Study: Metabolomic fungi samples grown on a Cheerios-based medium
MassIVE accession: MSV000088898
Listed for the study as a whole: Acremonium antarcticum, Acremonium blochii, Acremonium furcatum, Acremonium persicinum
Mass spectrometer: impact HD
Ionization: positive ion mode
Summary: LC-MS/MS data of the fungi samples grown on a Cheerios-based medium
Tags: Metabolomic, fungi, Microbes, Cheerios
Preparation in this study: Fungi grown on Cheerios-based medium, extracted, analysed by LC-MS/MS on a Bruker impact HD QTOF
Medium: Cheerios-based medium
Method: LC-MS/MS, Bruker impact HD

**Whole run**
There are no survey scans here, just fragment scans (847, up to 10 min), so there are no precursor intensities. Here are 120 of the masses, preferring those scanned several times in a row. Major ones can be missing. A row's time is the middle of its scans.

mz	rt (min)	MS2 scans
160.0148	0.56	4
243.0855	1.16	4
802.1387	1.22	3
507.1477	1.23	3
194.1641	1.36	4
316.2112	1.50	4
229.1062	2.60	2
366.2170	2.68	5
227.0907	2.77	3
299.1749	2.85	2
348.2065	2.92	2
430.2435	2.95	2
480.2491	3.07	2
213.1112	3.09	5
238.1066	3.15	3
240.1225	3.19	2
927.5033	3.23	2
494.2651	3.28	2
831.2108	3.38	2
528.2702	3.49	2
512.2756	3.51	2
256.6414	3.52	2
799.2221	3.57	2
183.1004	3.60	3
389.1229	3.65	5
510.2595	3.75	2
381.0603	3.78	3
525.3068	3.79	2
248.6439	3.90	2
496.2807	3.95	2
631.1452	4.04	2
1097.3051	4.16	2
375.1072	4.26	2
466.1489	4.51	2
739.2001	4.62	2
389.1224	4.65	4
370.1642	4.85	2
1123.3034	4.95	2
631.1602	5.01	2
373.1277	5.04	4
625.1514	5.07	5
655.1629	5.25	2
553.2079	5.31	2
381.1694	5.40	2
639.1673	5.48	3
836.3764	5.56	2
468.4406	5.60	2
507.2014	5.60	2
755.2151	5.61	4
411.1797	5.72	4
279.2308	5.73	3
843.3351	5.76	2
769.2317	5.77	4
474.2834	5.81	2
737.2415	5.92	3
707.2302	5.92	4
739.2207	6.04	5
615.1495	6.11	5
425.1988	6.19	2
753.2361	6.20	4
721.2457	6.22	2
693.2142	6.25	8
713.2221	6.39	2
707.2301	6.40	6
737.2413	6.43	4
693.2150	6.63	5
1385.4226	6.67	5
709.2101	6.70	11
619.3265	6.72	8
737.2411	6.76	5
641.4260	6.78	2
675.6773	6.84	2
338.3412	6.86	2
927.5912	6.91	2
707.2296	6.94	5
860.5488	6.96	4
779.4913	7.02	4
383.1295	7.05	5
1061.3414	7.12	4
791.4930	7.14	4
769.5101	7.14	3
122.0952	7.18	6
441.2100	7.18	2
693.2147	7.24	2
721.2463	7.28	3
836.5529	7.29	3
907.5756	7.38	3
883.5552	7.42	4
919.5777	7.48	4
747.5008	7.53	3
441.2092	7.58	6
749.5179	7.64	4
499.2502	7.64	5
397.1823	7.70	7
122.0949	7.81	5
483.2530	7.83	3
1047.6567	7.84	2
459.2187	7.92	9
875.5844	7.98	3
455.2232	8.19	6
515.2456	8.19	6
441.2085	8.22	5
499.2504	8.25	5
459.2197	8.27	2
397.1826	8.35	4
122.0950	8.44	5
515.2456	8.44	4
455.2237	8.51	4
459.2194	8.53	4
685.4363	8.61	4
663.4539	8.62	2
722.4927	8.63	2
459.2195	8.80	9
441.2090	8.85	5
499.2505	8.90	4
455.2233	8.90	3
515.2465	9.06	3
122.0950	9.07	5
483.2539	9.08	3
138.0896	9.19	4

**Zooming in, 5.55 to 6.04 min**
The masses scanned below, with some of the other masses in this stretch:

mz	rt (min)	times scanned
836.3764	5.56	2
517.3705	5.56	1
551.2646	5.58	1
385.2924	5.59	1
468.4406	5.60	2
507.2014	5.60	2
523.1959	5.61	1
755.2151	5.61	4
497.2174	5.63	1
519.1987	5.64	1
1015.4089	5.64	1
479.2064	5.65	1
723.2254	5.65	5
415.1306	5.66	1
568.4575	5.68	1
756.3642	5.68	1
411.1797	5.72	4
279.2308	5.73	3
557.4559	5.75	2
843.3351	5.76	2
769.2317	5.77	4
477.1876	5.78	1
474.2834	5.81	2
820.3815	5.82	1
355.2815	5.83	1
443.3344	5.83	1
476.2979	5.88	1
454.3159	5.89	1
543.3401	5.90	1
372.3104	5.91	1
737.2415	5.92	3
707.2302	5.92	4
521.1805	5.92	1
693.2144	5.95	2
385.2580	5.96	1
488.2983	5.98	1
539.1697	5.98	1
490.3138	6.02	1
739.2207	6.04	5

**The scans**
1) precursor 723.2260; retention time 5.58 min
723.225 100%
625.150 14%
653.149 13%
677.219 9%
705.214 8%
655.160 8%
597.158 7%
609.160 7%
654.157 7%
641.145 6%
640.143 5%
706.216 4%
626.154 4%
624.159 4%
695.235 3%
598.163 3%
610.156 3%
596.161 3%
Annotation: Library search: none. Formula candidates: C32H39N2O17+ 0.23. Neutral losses: H2O to 705.214, CH2O2 to 677.219, C5H8 to 655.160.

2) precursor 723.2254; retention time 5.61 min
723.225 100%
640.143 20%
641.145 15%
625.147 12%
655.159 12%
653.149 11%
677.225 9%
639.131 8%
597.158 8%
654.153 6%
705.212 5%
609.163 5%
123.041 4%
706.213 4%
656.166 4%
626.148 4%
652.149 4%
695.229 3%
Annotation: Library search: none. No confident formula. Neutral losses: H2O to 705.212, CO to 695.229, C5H8 to 655.159.

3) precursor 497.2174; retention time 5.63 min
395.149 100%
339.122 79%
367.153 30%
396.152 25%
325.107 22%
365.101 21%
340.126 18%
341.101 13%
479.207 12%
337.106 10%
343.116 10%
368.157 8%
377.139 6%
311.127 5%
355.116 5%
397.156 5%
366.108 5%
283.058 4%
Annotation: Tentative composition C28H33O8+.
Assigned peaks:
m/z 283.058 C16H11O5+
m/z 311.127 C19H19O4+
m/z 325.107 C19H17O5+
m/z 337.106 C20H17O5+
m/z 339.122 C20H19O5+
m/z 341.101 C19H17O6+
m/z 343.116 C19H19O6+
m/z 355.116 C20H19O6+
m/z 365.101 C21H17O6+
m/z 367.153 C22H23O5+
m/z 377.139 C23H21O5+
m/z 395.149 C23H23O6+
m/z 479.207 C28H31O7+ (H2O lost)

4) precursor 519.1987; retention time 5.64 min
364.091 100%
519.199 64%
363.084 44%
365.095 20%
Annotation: Tentative composition C28H32NaO8+.

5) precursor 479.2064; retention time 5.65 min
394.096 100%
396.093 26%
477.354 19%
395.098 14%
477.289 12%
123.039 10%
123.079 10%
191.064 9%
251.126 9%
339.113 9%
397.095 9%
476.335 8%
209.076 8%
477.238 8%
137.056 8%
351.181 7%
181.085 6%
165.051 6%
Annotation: Tentative composition C28H31O7+. This ion alone may not settle the call. Some main peaks are unassigned, so the spectrum may be mixed.

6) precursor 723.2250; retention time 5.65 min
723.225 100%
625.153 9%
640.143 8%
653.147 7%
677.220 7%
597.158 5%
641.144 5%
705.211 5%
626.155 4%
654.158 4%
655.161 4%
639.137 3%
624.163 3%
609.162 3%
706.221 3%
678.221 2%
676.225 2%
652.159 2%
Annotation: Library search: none. Formula candidates: C32H39N2O17+ 0.29. Neutral losses: H2O to 705.211, CH2O2 to 677.220, C5H8 to 655.161.

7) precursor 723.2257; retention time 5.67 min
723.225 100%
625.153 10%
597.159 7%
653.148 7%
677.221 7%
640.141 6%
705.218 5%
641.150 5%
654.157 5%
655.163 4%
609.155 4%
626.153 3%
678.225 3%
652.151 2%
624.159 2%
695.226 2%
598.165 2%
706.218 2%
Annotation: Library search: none. Formula candidates: C32H39N2O17+ 0.20. Neutral losses: H2O to 705.218, CO to 695.226, CH2O2 to 677.221, C5H8 to 655.163.

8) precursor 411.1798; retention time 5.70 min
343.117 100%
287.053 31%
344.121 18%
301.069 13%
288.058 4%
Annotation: Ion C24H27O6+, likely [M+H]+ of C24H26O6; structure open. Likely class: Benzopyrans.
Assigned peaks:
m/z 287.053 C15H11O6+
m/z 301.069 C16H13O6+
m/z 343.117 C19H19O6+ (C5H8 lost)

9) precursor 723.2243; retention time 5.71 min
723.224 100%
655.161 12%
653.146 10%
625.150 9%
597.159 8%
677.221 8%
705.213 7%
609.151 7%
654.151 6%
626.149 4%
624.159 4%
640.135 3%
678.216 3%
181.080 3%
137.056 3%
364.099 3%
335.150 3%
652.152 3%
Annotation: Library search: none. Formula candidates: C32H39N2O17+ 0.29. Neutral losses: H2O to 705.213, CH2O2 to 677.221, C5H8 to 655.161.

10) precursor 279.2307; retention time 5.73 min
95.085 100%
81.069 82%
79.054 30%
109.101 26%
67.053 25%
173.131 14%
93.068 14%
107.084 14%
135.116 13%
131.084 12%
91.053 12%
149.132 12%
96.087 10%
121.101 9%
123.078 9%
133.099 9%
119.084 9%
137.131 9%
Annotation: Likely the lipid FA 18:3 (C18H30O2, [M+H]+).
Assigned peaks:
m/z 67.053 C5H7+
m/z 79.054 C6H7+
m/z 81.069 C6H9+
m/z 91.053 C7H7+
m/z 95.085 C7H11+
m/z 107.084 C8H11+
m/z 109.101 C8H13+
m/z 119.084 C9H11+
m/z 121.101 C9H13+
m/z 135.116 C10H15+
m/z 149.132 C11H17+

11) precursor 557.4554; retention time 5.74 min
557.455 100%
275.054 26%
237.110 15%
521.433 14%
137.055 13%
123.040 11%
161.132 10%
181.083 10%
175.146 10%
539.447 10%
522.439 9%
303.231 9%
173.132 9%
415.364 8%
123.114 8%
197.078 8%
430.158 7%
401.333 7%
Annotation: Appears at about the same time as scan 10, and together they fit one molecule, C18H30O2, as [M+H]+ there and [2M+H]+ here. That would make the ion C36H61O4+.

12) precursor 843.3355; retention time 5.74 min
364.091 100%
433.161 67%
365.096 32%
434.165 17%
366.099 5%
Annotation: Elutes with scan 8, and together they fit one molecule, C24H26O6, as [M+H]+ there and [2M+Na]+ here. So this ion is probably C48H52NaO12+.

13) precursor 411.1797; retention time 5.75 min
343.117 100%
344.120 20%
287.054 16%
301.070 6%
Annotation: Ion C24H27O6+, likely [M+H]+ of C24H26O6; structure open. Likely class: Benzopyrans.
Assigned peaks:
m/z 287.054 C15H11O6+
m/z 301.070 C16H13O6+
m/z 343.117 C19H19O6+ (C5H8 lost)

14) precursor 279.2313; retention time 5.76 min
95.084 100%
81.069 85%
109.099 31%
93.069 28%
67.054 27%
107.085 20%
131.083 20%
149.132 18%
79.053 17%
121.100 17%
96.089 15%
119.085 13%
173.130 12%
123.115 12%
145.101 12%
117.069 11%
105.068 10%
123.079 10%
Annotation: Likely the lipid FA 18:3 (C18H30O2, [M+H]+).
Assigned peaks:
m/z 67.054 C5H7+
m/z 79.053 C6H7+
m/z 81.069 C6H9+
m/z 93.069 C7H9+
m/z 95.084 C7H11+
m/z 107.085 C8H11+
m/z 117.069 C9H9+
m/z 119.085 C9H11+
m/z 121.100 C9H13+
m/z 123.079 C8H11O+
m/z 145.101 C11H13+
m/z 149.132 C11H17+

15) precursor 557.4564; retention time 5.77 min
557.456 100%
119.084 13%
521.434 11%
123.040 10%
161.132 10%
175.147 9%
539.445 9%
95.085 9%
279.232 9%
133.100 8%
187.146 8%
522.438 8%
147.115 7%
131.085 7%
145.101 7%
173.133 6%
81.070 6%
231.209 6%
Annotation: Appears at about the same time as scan 10, and together they fit one molecule, C18H30O2, as [M+H]+ there and [2M+H]+ here. Tentatively the lipid FA 18:3 (C18H30O2, [2M+H]+). This ion alone may not settle the call.
Assigned peaks:
m/z 81.070 C6H9+
m/z 95.085 C7H11+
m/z 119.084 C9H11+
m/z 131.085 C10H11+
m/z 133.100 C10H13+
m/z 145.101 C11H13+
m/z 147.115 C11H15+
m/z 161.132 C12H17+
m/z 173.133 C13H17+
m/z 175.147 C13H19+
m/z 187.146 C14H19+
m/z 231.209 C17H27+
m/z 279.232 C18H31O2+
m/z 521.434 C36H57O2+ (2 H2O lost)
m/z 539.445 C36H59O3+ (H2O lost)
m/z 557.456 precursor

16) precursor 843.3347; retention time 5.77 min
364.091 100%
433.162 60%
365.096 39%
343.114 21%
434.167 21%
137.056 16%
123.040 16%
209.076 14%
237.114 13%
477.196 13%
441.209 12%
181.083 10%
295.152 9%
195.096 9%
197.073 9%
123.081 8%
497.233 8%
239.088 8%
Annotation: Comes out with scan 8, and the two masses fit one molecule, C24H26O6, as [M+H]+ there and [2M+Na]+ here. That would make the ion C48H52NaO12+.
Assigned peaks:
m/z 123.081 C8H11O+
m/z 137.056 C6H10NaO2+
m/z 181.083 C8H14NaO3+
m/z 239.088 C10H16NaO5+

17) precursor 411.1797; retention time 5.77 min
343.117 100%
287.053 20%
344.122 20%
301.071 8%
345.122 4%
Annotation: Ion C24H27O6+, likely [M+H]+ of C24H26O6; structure open. Likely class: Benzopyrans.
Assigned peaks:
m/z 287.053 C15H11O6+
m/z 301.071 C16H13O6+
m/z 343.117 C19H19O6+ (C5H8 lost)

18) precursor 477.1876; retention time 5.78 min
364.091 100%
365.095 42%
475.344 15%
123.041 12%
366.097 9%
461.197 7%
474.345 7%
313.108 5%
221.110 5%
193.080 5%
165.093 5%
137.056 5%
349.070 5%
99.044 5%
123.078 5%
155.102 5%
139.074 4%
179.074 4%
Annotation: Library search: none. No confident formula.

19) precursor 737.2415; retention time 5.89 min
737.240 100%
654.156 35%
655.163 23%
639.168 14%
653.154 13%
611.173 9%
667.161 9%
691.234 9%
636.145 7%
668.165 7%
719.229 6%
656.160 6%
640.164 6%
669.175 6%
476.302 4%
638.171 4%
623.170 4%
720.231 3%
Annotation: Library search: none. Formula candidates: C33H41N2O17+ 0.36. Neutral losses: H2O to 719.229, CH2O2 to 691.234, C5H8 to 669.175.

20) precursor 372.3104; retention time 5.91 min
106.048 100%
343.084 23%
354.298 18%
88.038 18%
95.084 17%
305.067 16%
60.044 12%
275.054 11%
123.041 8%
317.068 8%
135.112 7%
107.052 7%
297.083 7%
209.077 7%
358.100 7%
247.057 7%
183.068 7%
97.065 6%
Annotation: Ion formula C21H42NO4+; adduct and structure open. Some main peaks are unassigned, so the spectrum may be mixed.

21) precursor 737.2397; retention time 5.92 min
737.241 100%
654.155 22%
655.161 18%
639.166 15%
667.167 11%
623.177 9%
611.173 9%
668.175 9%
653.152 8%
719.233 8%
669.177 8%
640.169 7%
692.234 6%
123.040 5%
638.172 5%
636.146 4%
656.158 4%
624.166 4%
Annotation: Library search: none. Formula candidates: C33H41N2O17+ 0.44. Neutral losses: C5H8 to 669.177.

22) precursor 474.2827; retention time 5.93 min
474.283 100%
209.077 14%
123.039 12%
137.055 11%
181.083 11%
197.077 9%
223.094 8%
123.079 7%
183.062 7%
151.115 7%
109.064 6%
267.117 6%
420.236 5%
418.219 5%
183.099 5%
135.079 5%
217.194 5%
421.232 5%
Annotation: Tentative composition C27H40NO6+. A better scan would help confirm this.

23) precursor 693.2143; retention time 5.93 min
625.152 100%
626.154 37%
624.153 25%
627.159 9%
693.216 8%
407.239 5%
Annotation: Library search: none. Formula candidates: C31H37N2O16+ 0.14. Neutral losses: C5H8 to 625.152.

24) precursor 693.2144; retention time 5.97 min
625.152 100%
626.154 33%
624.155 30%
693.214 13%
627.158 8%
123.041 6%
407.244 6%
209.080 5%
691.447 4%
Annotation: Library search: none. Formula candidates: C31H37N2O16+ 0.12. Neutral losses: C5H8 to 625.152.

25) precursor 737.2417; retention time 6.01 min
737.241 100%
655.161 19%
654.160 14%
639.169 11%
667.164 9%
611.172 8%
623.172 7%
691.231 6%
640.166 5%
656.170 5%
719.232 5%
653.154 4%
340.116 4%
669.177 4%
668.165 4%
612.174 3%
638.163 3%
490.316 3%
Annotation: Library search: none. Formula candidates: C33H41N2O17+ 0.56. Top candidate: [M+H]+ of C33H40N2O17. Under C33H41N2O17+: fragments: 719.232 C33H39N2O16+, 691.231 C32H39N2O15+, 667.164 C28H31N2O17+, 654.160 C28H32NO17+, 640.166 C31H30NO14+, 340.116 C19H18NO5+. Neutral losses: H2O to 719.232, CH2O2 to 691.231, C5H8 to 669.177.

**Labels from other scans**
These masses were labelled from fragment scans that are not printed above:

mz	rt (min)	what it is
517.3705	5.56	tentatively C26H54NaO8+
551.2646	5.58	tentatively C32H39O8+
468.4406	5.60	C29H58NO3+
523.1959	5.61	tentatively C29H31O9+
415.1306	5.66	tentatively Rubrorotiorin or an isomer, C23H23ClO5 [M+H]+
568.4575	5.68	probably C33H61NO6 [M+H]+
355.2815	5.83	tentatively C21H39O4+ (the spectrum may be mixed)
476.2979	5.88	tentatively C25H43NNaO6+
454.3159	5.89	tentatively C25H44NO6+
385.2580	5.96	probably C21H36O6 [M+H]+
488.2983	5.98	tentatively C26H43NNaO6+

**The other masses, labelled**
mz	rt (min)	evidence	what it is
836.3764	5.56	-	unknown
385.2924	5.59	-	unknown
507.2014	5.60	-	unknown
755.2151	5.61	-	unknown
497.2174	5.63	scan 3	tentatively C28H33O8+
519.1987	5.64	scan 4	tentatively C28H32NaO8+
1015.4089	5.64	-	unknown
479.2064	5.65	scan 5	tentatively C28H31O7+ (the spectrum may be mixed)
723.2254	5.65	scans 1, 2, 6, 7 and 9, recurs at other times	unknown (perhaps background, or a peak's tail)
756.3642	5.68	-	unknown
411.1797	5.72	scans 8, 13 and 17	probably C24H26O6 [M+H]+
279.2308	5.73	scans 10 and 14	likely FA 18:3, C18H30O2 [M+H]+
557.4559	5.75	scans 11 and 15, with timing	probably [2M+H]+ of the molecule that gives 279.2308 (likely FA 18:3)
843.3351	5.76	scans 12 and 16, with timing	probably [2M+Na]+ of the molecule that gives 411.1797 (C24H26O6)
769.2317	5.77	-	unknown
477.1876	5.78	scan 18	unknown
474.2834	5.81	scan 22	tentatively C27H40NO6+
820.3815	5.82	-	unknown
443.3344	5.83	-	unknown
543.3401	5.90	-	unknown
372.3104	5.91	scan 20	probably C21H42NO4+ (the spectrum may be mixed)
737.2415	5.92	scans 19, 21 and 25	unknown
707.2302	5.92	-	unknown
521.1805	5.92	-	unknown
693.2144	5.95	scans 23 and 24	unknown
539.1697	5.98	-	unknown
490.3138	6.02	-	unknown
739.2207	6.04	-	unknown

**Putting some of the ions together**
- At 5.72 min, 2 masses probably come from one molecule, C24H26O6: 411.1797 [M+H]+ and 843.3351 [2M+Na]+.
- At 5.73 min, 2 masses probably come from one molecule, likely FA 18:3 (C18H30O2): 279.2308 [M+H]+ and 557.4559 [2M+H]+.